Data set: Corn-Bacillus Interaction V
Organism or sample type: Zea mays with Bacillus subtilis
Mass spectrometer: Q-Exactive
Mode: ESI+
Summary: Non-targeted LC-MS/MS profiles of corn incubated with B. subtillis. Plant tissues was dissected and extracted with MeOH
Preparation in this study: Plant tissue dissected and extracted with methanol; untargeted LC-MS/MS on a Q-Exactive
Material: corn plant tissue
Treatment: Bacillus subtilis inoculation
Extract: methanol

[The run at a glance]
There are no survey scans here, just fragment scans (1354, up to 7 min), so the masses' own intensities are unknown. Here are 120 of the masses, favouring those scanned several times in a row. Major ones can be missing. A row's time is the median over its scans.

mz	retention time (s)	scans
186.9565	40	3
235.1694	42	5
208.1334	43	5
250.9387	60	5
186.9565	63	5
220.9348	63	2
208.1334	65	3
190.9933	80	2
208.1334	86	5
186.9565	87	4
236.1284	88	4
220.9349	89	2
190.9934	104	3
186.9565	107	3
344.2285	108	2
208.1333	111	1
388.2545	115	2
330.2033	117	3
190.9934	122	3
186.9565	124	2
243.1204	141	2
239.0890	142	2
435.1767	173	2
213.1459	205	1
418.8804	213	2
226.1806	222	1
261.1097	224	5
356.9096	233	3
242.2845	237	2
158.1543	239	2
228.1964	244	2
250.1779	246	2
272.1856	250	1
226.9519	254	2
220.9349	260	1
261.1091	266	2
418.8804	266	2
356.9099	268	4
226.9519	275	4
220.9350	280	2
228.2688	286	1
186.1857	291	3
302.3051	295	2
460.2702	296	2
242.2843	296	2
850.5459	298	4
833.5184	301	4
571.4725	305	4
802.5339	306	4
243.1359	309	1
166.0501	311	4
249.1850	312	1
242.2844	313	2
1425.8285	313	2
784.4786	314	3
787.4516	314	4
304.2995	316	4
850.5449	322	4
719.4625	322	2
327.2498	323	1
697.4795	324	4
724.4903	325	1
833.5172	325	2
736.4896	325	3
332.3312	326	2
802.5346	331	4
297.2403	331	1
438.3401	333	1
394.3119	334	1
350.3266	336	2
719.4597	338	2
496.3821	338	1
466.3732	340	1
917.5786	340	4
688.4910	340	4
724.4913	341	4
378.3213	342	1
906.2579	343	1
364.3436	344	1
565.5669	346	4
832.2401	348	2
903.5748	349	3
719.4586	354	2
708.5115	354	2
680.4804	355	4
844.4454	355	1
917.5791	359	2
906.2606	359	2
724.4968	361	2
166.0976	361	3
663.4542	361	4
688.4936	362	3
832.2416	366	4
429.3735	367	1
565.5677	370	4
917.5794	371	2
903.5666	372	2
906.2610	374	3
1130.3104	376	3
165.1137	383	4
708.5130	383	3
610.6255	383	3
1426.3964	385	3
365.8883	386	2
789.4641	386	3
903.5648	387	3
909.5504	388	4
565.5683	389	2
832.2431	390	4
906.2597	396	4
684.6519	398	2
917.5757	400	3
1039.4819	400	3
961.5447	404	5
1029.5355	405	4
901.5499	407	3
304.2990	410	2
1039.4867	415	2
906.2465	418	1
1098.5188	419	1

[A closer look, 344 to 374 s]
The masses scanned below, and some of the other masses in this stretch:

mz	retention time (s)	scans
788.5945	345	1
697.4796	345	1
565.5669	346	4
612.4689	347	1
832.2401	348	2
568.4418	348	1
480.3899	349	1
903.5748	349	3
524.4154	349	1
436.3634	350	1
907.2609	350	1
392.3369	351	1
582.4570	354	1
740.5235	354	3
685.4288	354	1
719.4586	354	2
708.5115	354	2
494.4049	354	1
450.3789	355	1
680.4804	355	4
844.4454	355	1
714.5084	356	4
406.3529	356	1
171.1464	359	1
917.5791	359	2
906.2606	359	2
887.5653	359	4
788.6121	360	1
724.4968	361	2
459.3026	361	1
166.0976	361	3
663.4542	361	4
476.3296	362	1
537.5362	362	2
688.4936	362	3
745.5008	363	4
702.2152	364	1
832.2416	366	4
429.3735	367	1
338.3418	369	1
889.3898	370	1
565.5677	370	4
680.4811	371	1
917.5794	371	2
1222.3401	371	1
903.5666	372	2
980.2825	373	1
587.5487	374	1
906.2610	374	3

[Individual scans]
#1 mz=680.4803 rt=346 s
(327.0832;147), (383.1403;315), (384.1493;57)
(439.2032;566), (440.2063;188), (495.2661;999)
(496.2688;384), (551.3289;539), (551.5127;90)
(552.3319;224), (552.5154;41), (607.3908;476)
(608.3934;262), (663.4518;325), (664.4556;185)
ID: Mass differences fit NH3 to 663.4518. [M+NH4]+ of C42H63O4P, probably Tris(2,4-di-tert-butylphenyl)phosphate, CC(C)(C)c1ccc(OP(=O)(Oc2ccc(C(C)(C)C)cc2C(C)(C)C)Oc2ccc(C(C)(C)C)cc2C(C)(C)C)c(C(C)(C)C)c1.
Ranked candidates for C42H63O4P [M+NH4]+:
- Tris(2,4-di-tert-butylphenyl)phosphate, CC(C)(C)c1ccc(OP(=O)(Oc2ccc(C(C)(C)C)cc2C(C)(C)C)Oc2ccc(C(C)(C)C)cc2C(C)(C)C)c(C(C)(C)C)c1 85%
- none of these 15%

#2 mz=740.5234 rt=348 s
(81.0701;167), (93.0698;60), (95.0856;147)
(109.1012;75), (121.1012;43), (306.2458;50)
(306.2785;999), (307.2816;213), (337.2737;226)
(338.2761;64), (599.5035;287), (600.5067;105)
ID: Mass differences fit C2H8NO4P to 599.5035. Fragments: 599.5035 C39H67O4+, 306.2785 C20H36NO+. Ion C41H75NO8P+, likely [M+H]+ of C41H74NO8P; structure open.

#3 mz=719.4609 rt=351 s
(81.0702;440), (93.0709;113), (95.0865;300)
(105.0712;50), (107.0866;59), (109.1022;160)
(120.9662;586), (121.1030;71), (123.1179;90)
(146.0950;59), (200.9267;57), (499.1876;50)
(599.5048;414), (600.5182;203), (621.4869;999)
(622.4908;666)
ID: Mass differences fit H3PO4 to 621.4869. Ion formula probably C39H69NaO8P+.

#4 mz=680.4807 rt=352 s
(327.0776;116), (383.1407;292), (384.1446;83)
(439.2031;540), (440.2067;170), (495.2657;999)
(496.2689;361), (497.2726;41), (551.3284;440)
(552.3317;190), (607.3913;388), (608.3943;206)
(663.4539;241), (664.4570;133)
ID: Mass differences fit NH3 to 663.4539. Assigned product ions: 551.3284 C34H48O4P+, 495.2657 C30H40O4P+, 439.2031 C26H32O4P+. [M+NH4]+ of C42H63O4P, probably Tris(2,4-di-tert-butylphenyl)phosphate, CC(C)(C)c1ccc(OP(=O)(Oc2ccc(C(C)(C)C)cc2C(C)(C)C)Oc2ccc(C(C)(C)C)cc2C(C)(C)C)c(C(C)(C)C)c1.
Ranked candidates for C42H63O4P [M+NH4]+:
- Tris(2,4-di-tert-butylphenyl)phosphate, CC(C)(C)c1ccc(OP(=O)(Oc2ccc(C(C)(C)C)cc2C(C)(C)C)Oc2ccc(C(C)(C)C)cc2C(C)(C)C)c(C(C)(C)C)c1 86%
- none of these 14%

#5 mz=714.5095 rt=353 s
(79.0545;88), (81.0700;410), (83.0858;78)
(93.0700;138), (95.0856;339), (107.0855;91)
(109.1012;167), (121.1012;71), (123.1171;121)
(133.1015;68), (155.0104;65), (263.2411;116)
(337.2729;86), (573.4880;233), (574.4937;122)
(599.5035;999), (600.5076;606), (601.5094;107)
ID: Mass differences fit C2H8NO4P to 573.4880. Ion formula probably C39H73NO8P+.

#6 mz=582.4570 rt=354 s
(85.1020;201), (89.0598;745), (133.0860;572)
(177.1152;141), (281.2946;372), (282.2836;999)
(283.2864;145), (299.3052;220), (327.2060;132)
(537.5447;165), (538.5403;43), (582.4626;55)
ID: Assigned product ions: 133.0860 C6H13O3+, 89.0598 C4H9O2+, 85.1020 C6H13+. Ion formula probably C30H64NO9+. Much of the strong signal is not assigned to this ion.

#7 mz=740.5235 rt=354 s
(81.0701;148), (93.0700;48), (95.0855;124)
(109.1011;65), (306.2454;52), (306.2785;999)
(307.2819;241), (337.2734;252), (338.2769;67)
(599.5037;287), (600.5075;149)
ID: Mass differences fit C2H8NO4P to 599.5037. [M+H]+ of C41H74NO8P; a weak lead is LNAPE 18:2/N-18:2, CCCCCC=CCC=CCCCCCCCC(=O)NCCOP(=O)(O)OCC(O)COC(=O)CCCCCCCC=CCC=CCCCCC or something close to it.

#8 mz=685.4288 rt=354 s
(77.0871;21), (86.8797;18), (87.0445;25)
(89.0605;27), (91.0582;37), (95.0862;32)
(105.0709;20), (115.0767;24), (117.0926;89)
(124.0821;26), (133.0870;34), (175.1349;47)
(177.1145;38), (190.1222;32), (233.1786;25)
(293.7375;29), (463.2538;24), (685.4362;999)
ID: Low-mass fragments fit 105.0709 C8H9+, 95.0862 C7H11+, 89.0605 C4H9O2+, 87.0445 C4H7O2+. Often a marker: 89.0605 (polyethylene glycol unit); isomers are possible. No confident formula. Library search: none.

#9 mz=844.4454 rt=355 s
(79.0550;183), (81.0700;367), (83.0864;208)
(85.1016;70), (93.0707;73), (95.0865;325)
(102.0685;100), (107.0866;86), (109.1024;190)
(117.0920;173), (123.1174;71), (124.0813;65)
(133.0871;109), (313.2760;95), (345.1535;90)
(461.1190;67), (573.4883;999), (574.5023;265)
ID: Low-mass fragments fit 117.0920 C6H13O2+, 95.0865 C7H11+, 83.0864 C6H11+, 81.0700 C6H9+, 79.0550 C6H7+. No confident formula. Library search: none.

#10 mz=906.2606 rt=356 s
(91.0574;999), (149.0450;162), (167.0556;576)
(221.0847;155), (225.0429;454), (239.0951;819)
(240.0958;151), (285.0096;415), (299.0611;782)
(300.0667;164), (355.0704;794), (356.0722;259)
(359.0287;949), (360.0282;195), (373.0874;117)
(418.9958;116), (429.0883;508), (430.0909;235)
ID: Likely siloxane background ion.

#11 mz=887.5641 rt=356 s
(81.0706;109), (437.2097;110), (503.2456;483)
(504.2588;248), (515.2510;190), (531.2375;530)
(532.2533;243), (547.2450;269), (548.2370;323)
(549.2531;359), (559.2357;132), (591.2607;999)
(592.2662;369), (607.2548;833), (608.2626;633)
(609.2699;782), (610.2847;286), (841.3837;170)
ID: Ion formula probably C55H75N4O6+. Class: Tetrapyrroles and derivatives. This scan alone may not settle the call.
Ranked candidates for C55H74N4O6 [M+H]+:
- Bacteriochlorophyll B, CC=C1c2cc3[nH]c4c(c3C)C(=O)C(C(=O)OC)c4c3nc(cc4[nH]c(cc(n2)C1C)c(C(C)=O)c4C)C(C)C3CCC(=O)OCC=C(C)CCCC(C)CCCC(C)CCCC(C)C 15%
- C=Cc1c2[nH]c(c1C)C=C1NC(=C3c4[nH]c(c(C)c4C(=O)C3C(=O)OC)C=c3[nH]c(c(C=O)c3CC)=C2)C(CCC(=O)OCC=C(C)CCCC(C)CCCC(C)CCCC(C)C)C1C 5%
- none of these 80%

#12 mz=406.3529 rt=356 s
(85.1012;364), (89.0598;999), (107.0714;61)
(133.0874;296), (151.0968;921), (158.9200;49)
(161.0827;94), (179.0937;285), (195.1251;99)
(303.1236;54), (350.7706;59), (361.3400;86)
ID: Peaks explained: 151.0968 C6H15O4+, 85.1012 C6H13+. Ion C22H48NO5+, likely [M+NH4]+ of C22H44O5; structure open.
Ranked candidates for C22H44O5 [M+NH4]+:
- CCCCCCCCCCCCCCCOCCOCCOCCOC=O (in silico) 14%
- none of these 86%

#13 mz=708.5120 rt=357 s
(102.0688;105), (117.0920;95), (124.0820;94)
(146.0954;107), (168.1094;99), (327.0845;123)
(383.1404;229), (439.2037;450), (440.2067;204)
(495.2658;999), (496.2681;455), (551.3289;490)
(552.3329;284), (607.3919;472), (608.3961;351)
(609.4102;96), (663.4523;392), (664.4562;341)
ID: Mass differences fit C2H7N to 663.4523. Low-mass fragments fit 117.0920 C6H13O2+. Candidate ion formulas, none certain: C37H76NO7P2+, score 0.10. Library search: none.

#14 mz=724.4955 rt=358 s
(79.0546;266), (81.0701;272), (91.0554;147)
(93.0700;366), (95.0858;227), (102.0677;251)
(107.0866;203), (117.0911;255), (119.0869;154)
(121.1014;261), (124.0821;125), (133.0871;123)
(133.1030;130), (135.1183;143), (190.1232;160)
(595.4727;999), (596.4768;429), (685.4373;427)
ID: [M+NH4]+ of C40H67O8P; a weak lead is CCC=CCC=CCC=CCCCCCCCC(=O)OCC(COP(=O)(O)OC)OC(=O)CCCCCCCC=CCC=CCC=CCC or something close to it. This scan alone may not settle the call.

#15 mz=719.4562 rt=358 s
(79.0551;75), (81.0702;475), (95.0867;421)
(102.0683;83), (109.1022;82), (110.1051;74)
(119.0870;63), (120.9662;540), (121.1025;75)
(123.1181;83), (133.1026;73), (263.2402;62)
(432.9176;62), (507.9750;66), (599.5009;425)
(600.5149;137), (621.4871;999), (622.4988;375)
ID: Low-mass fragments fit 81.0702 C6H9+, 79.0551 C6H7+. No confident formula. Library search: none.

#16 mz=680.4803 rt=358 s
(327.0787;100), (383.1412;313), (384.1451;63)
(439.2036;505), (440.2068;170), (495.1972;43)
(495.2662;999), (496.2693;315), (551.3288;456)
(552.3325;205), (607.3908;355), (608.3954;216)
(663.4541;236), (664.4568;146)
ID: Mass differences fit NH3 to 663.4541. [M+NH4]+ of C42H63O4P, probably Tris(2,4-di-tert-butylphenyl)phosphate, CC(C)(C)c1ccc(OP(=O)(Oc2ccc(C(C)(C)C)cc2C(C)(C)C)Oc2ccc(C(C)(C)C)cc2C(C)(C)C)c(C(C)(C)C)c1.
Ranked candidates for C42H63O4P [M+NH4]+:
- Tris(2,4-di-tert-butylphenyl)phosphate, CC(C)(C)c1ccc(OP(=O)(Oc2ccc(C(C)(C)C)cc2C(C)(C)C)Oc2ccc(C(C)(C)C)cc2C(C)(C)C)c(C(C)(C)C)c1 86%
- none of these 14%

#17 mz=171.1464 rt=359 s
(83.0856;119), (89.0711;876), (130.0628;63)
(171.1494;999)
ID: Ion C9H19N2O+, likely [M+H]+ of C9H18N2O; structure open.

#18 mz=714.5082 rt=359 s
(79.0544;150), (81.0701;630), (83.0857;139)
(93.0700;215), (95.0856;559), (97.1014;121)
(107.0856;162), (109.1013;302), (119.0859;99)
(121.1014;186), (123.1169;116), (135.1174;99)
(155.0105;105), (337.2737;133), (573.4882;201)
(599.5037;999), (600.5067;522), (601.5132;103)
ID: Mass differences fit C2H8NO4P to 573.4882. Fragment formulas: 573.4882 C37H65O4+, 121.1014 C9H13+, 109.1013 C8H13+, 95.0856 C7H11+, 93.0700 C7H9+, 81.0701 C6H9+. Ion formula probably C39H73NO8P+.

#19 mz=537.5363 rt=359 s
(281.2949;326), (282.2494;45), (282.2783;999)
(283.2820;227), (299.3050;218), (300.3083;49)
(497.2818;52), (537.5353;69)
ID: [M+H]+ of C34H68N2O2; a weak lead is N-[2-(hexadecanoylamino)ethyl]hexadecanamide, CCCCCCCCCCCCCCCC(=O)NCCNC(=O)CCCCCCCCCCCCCCC or something close to it.

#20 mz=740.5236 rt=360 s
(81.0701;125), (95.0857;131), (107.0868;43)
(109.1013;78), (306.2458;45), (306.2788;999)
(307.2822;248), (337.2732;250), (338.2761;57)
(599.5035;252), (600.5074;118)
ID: Mass differences fit C2H8NO4P to 599.5035. Ion C41H75NO8P+, likely [M+H]+ of C41H74NO8P; structure open.

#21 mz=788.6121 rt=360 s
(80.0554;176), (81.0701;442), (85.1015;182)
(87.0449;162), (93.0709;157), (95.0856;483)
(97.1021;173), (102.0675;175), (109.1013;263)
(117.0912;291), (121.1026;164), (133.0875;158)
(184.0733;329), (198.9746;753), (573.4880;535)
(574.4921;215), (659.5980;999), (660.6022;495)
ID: Low-mass fragments fit 117.0912 C6H13O2+, 109.1013 C8H13+, 95.0856 C7H11+, 85.1015 C6H13+, 81.0701 C6H9+. No confident formula. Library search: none.

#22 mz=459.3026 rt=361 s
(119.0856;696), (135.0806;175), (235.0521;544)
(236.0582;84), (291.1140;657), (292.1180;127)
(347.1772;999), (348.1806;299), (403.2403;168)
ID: Mass differences fit C4H8 to 403.2403. Ion C28H44O3P+, likely [M+H]+ of C28H43O3P; structure open.
Ranked candidates for C28H43O3P [M+H]+:
- bis(2,4-ditert-butylphenyl) hydrogen phosphite, CC(C)(C)c1ccc(OP(O)Oc2ccc(C(C)(C)C)cc2C(C)(C)C)c(C(C)(C)C)c1 49%
- bis(3,5-ditert-butylphenyl) hydrogen phosphite, CC(C)(C)c1cc(OP(O)Oc2cc(C(C)(C)C)cc(C(C)(C)C)c2)cc(C(C)(C)C)c1 3%
- bis(3,4-ditert-butylphenyl) hydrogen phosphite, CC(C)(C)c1ccc(OP(O)Oc2ccc(C(C)(C)C)c(C(C)(C)C)c2)cc1C(C)(C)C 3%
- none of these 45%

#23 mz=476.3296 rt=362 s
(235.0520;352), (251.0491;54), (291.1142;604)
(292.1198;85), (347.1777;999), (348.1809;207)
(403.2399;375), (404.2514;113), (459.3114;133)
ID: Appears at about the same time as scan 22, and together they fit one molecule, C28H43O3P, as [M+H]+ there and [M+NH4]+ here. Fragment formulas: 403.2399 C24H36O3P+, 347.1777 C20H28O3P+, 291.1142 C16H20O3P+. [M+NH4]+ of C28H43O3P; best candidate, uncertain: bis(2,4-ditert-butylphenyl) hydrogen phosphite, CC(C)(C)c1ccc(OP(O)Oc2ccc(C(C)(C)C)cc2C(C)(C)C)c(C(C)(C)C)c1.
Ranked candidates for C28H43O3P [M+NH4]+:
- bis(2,4-ditert-butylphenyl) hydrogen phosphite, CC(C)(C)c1ccc(OP(O)Oc2ccc(C(C)(C)C)cc2C(C)(C)C)c(C(C)(C)C)c1 57%
- none of these 43%

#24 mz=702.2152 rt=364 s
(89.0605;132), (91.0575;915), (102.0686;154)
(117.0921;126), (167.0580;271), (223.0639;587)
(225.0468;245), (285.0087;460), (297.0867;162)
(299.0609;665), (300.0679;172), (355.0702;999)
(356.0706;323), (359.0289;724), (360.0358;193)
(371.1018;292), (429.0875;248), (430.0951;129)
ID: Likely siloxane background ion.

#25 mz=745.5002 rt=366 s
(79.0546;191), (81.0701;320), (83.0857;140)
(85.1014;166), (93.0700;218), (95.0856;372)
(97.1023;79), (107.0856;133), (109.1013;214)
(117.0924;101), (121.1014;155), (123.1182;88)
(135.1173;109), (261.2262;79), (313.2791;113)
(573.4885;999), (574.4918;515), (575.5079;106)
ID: Ion C40H74O10P+, likely [M+H]+ of C40H73O10P; structure open.

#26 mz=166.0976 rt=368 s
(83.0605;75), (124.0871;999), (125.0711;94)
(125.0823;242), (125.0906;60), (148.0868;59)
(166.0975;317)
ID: Mass differences fit C2H2O to 124.0871. Ion C8H12N3O+, likely [M+H]+ of C8H11N3O; structure open.
Ranked candidates for C8H11N3O [M+H]+:
- N-(2,5-dimethylpyrimidin-4-yl)acetamide, CC(=O)Nc1nc(C)ncc1C (in silico) 9%
- CC(=O)Nc1cnc(C)nc1C (in silico) 4%
- CC(=O)Nc1nc(C)cnc1C (in silico) 4%
- none of these 83%

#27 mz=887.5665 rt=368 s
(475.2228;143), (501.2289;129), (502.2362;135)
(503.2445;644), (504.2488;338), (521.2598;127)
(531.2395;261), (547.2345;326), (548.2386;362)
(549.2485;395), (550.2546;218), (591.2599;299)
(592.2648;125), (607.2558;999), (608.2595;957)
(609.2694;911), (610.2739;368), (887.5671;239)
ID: Ion formula probably C55H75N4O6+.
Ranked candidates for C55H74N4O6 [M+H]+:
- Bacteriochlorophyll B, CC=C1c2cc3[nH]c4c(c3C)C(=O)C(C(=O)OC)c4c3nc(cc4[nH]c(cc(n2)C1C)c(C(C)=O)c4C)C(C)C3CCC(=O)OCC=C(C)CCCC(C)CCCC(C)CCCC(C)C 18%
- C=Cc1c2[nH]c(c1C)C=C1NC(=C3c4[nH]c(c(C)c4C(=O)C3C(=O)OC)C=c3[nH]c(c(C=O)c3CC)=C2)C(CCC(=O)OCC=C(C)CCCC(C)CCCC(C)CCCC(C)C)C1C 8%
- C=Cc1c(=CO)c2cc3nc(c4c5nc(cc6[nH]c(cc1[nH]2)c(C)c6CC)=C(C)C5=C(O)C4C(=O)OC)C(CCC(=O)OCC=C(C)CCCC(C)CCCC(C)CCCC(C)C)C3C 4%
- C=Cc1c(C)c2[nH]c1=CC1=C(C=O)C(CC)C(=Cc3[nH]c4c(c3C)C(=O)C(C(=O)OC)C4=C3N=C(C=2)C(C)C3CCC(=O)OCC=C(C)CCCC(C)CCCC(C)CCCC(C)C)N1 3%
- none of these 67%

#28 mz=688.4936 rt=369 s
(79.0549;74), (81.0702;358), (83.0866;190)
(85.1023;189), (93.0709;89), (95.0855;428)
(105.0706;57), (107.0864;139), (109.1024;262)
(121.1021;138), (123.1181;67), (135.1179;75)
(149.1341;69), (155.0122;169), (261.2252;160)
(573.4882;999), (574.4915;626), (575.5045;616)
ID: The ion is C37H71NO8P+.

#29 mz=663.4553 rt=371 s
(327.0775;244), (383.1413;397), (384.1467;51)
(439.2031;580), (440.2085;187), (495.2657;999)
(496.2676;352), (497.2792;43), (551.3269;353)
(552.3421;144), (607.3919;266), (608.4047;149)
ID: C42H63O4P, seen as [M+H]+. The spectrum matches Tris(2,4-di-tert-butylphenyl)phosphate, CC(C)(C)c1ccc(OP(=O)(Oc2ccc(C(C)(C)C)cc2C(C)(C)C)Oc2ccc(C(C)(C)C)cc2C(C)(C)C)c(C(C)(C)C)c1 (MSI level 2).

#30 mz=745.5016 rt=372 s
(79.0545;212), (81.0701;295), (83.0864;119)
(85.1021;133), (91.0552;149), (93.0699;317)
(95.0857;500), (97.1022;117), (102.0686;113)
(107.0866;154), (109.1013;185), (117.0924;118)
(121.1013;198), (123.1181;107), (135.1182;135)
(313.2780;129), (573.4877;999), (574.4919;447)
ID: Ion C40H74O10P+, likely [M+H]+ of C40H73O10P; structure open. Class: Glycerophospholipids.

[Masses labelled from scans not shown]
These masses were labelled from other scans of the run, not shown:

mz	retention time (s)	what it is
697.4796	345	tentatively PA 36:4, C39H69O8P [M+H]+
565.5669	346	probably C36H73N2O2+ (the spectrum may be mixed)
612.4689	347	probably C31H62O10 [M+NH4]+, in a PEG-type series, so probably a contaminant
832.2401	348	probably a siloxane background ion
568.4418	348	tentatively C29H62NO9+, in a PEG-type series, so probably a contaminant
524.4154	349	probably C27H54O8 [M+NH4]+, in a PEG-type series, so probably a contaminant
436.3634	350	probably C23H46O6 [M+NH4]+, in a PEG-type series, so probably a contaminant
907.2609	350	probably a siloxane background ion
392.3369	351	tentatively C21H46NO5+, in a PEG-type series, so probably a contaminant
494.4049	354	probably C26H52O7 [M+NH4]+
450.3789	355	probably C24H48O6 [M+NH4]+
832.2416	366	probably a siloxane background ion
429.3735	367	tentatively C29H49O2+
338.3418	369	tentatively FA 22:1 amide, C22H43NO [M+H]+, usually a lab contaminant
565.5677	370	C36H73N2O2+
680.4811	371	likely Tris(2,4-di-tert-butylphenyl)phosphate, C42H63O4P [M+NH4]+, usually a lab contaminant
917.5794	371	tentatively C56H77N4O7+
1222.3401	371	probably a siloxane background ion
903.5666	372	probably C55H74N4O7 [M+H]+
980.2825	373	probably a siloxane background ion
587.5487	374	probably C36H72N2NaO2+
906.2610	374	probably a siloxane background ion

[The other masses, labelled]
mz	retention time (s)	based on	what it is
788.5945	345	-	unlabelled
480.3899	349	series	likely an ethoxylated polymer, one of a series 44.026 Da apart in neutral mass
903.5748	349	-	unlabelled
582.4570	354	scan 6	tentatively C30H64NO9+ (the spectrum may be mixed)
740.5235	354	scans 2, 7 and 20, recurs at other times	tentatively LNAPE 18:2/N-18:2 or an isomer, C41H74NO8P [M+H]+ (perhaps background, or a peak's tail)
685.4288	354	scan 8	unlabelled
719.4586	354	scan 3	tentatively C39H69NaO8P+
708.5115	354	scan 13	unlabelled
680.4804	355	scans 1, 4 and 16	likely Tris(2,4-di-tert-butylphenyl)phosphate, C42H63O4P [M+NH4]+, usually a lab contaminant
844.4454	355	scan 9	unlabelled
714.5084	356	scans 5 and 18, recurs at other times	tentatively C39H73NO8P+ (perhaps background, or a peak's tail)
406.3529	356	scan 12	probably C22H44O5 [M+NH4]+
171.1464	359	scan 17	probably C9H18N2O [M+H]+
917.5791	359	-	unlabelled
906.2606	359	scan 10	probably a siloxane background ion
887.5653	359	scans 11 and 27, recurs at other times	tentatively C55H75N4O6+ (perhaps background, or a peak's tail)
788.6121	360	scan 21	unlabelled
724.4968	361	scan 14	tentatively CCC=CCC=CCC=CCCCCCCCC(=O)OCC(COP(=O)(O)OC)OC(=O)CCCCCCCC=CCC=CCC=CCC or an isomer, C40H67O8P [M+NH4]+
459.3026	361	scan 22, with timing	probably [M+H]+ of the molecule that gives 476.3296 (C28H43O3P), usually a lab contaminant
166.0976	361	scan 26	probably C8H11N3O [M+H]+
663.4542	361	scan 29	putatively Tris(2,4-di-tert-butylphenyl)phosphate, C42H63O4P [M+H]+, usually a lab contaminant
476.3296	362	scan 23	tentatively bis(2,4-ditert-butylphenyl) hydrogen phosphite, C28H43O3P [M+NH4]+, usually a lab contaminant
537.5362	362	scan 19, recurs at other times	tentatively N-[2-(hexadecanoylamino)ethyl]hexadecanamide or an isomer, C34H68N2O2 [M+H]+, usually a lab contaminant (perhaps background, or a peak's tail)
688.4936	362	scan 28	C37H71NO8P+
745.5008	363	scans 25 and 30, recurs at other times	probably C40H73O10P [M+H]+ (perhaps background, or a peak's tail)
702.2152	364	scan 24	probably a siloxane background ion
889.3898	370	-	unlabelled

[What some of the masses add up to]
- At 362 s, 2 masses probably come from one molecule, tentatively bis(2,4-ditert-butylphenyl) hydrogen phosphite (C28H43O3P), usually a lab contaminant: 476.3296 [M+NH4]+ and 459.3026 [M+H]+.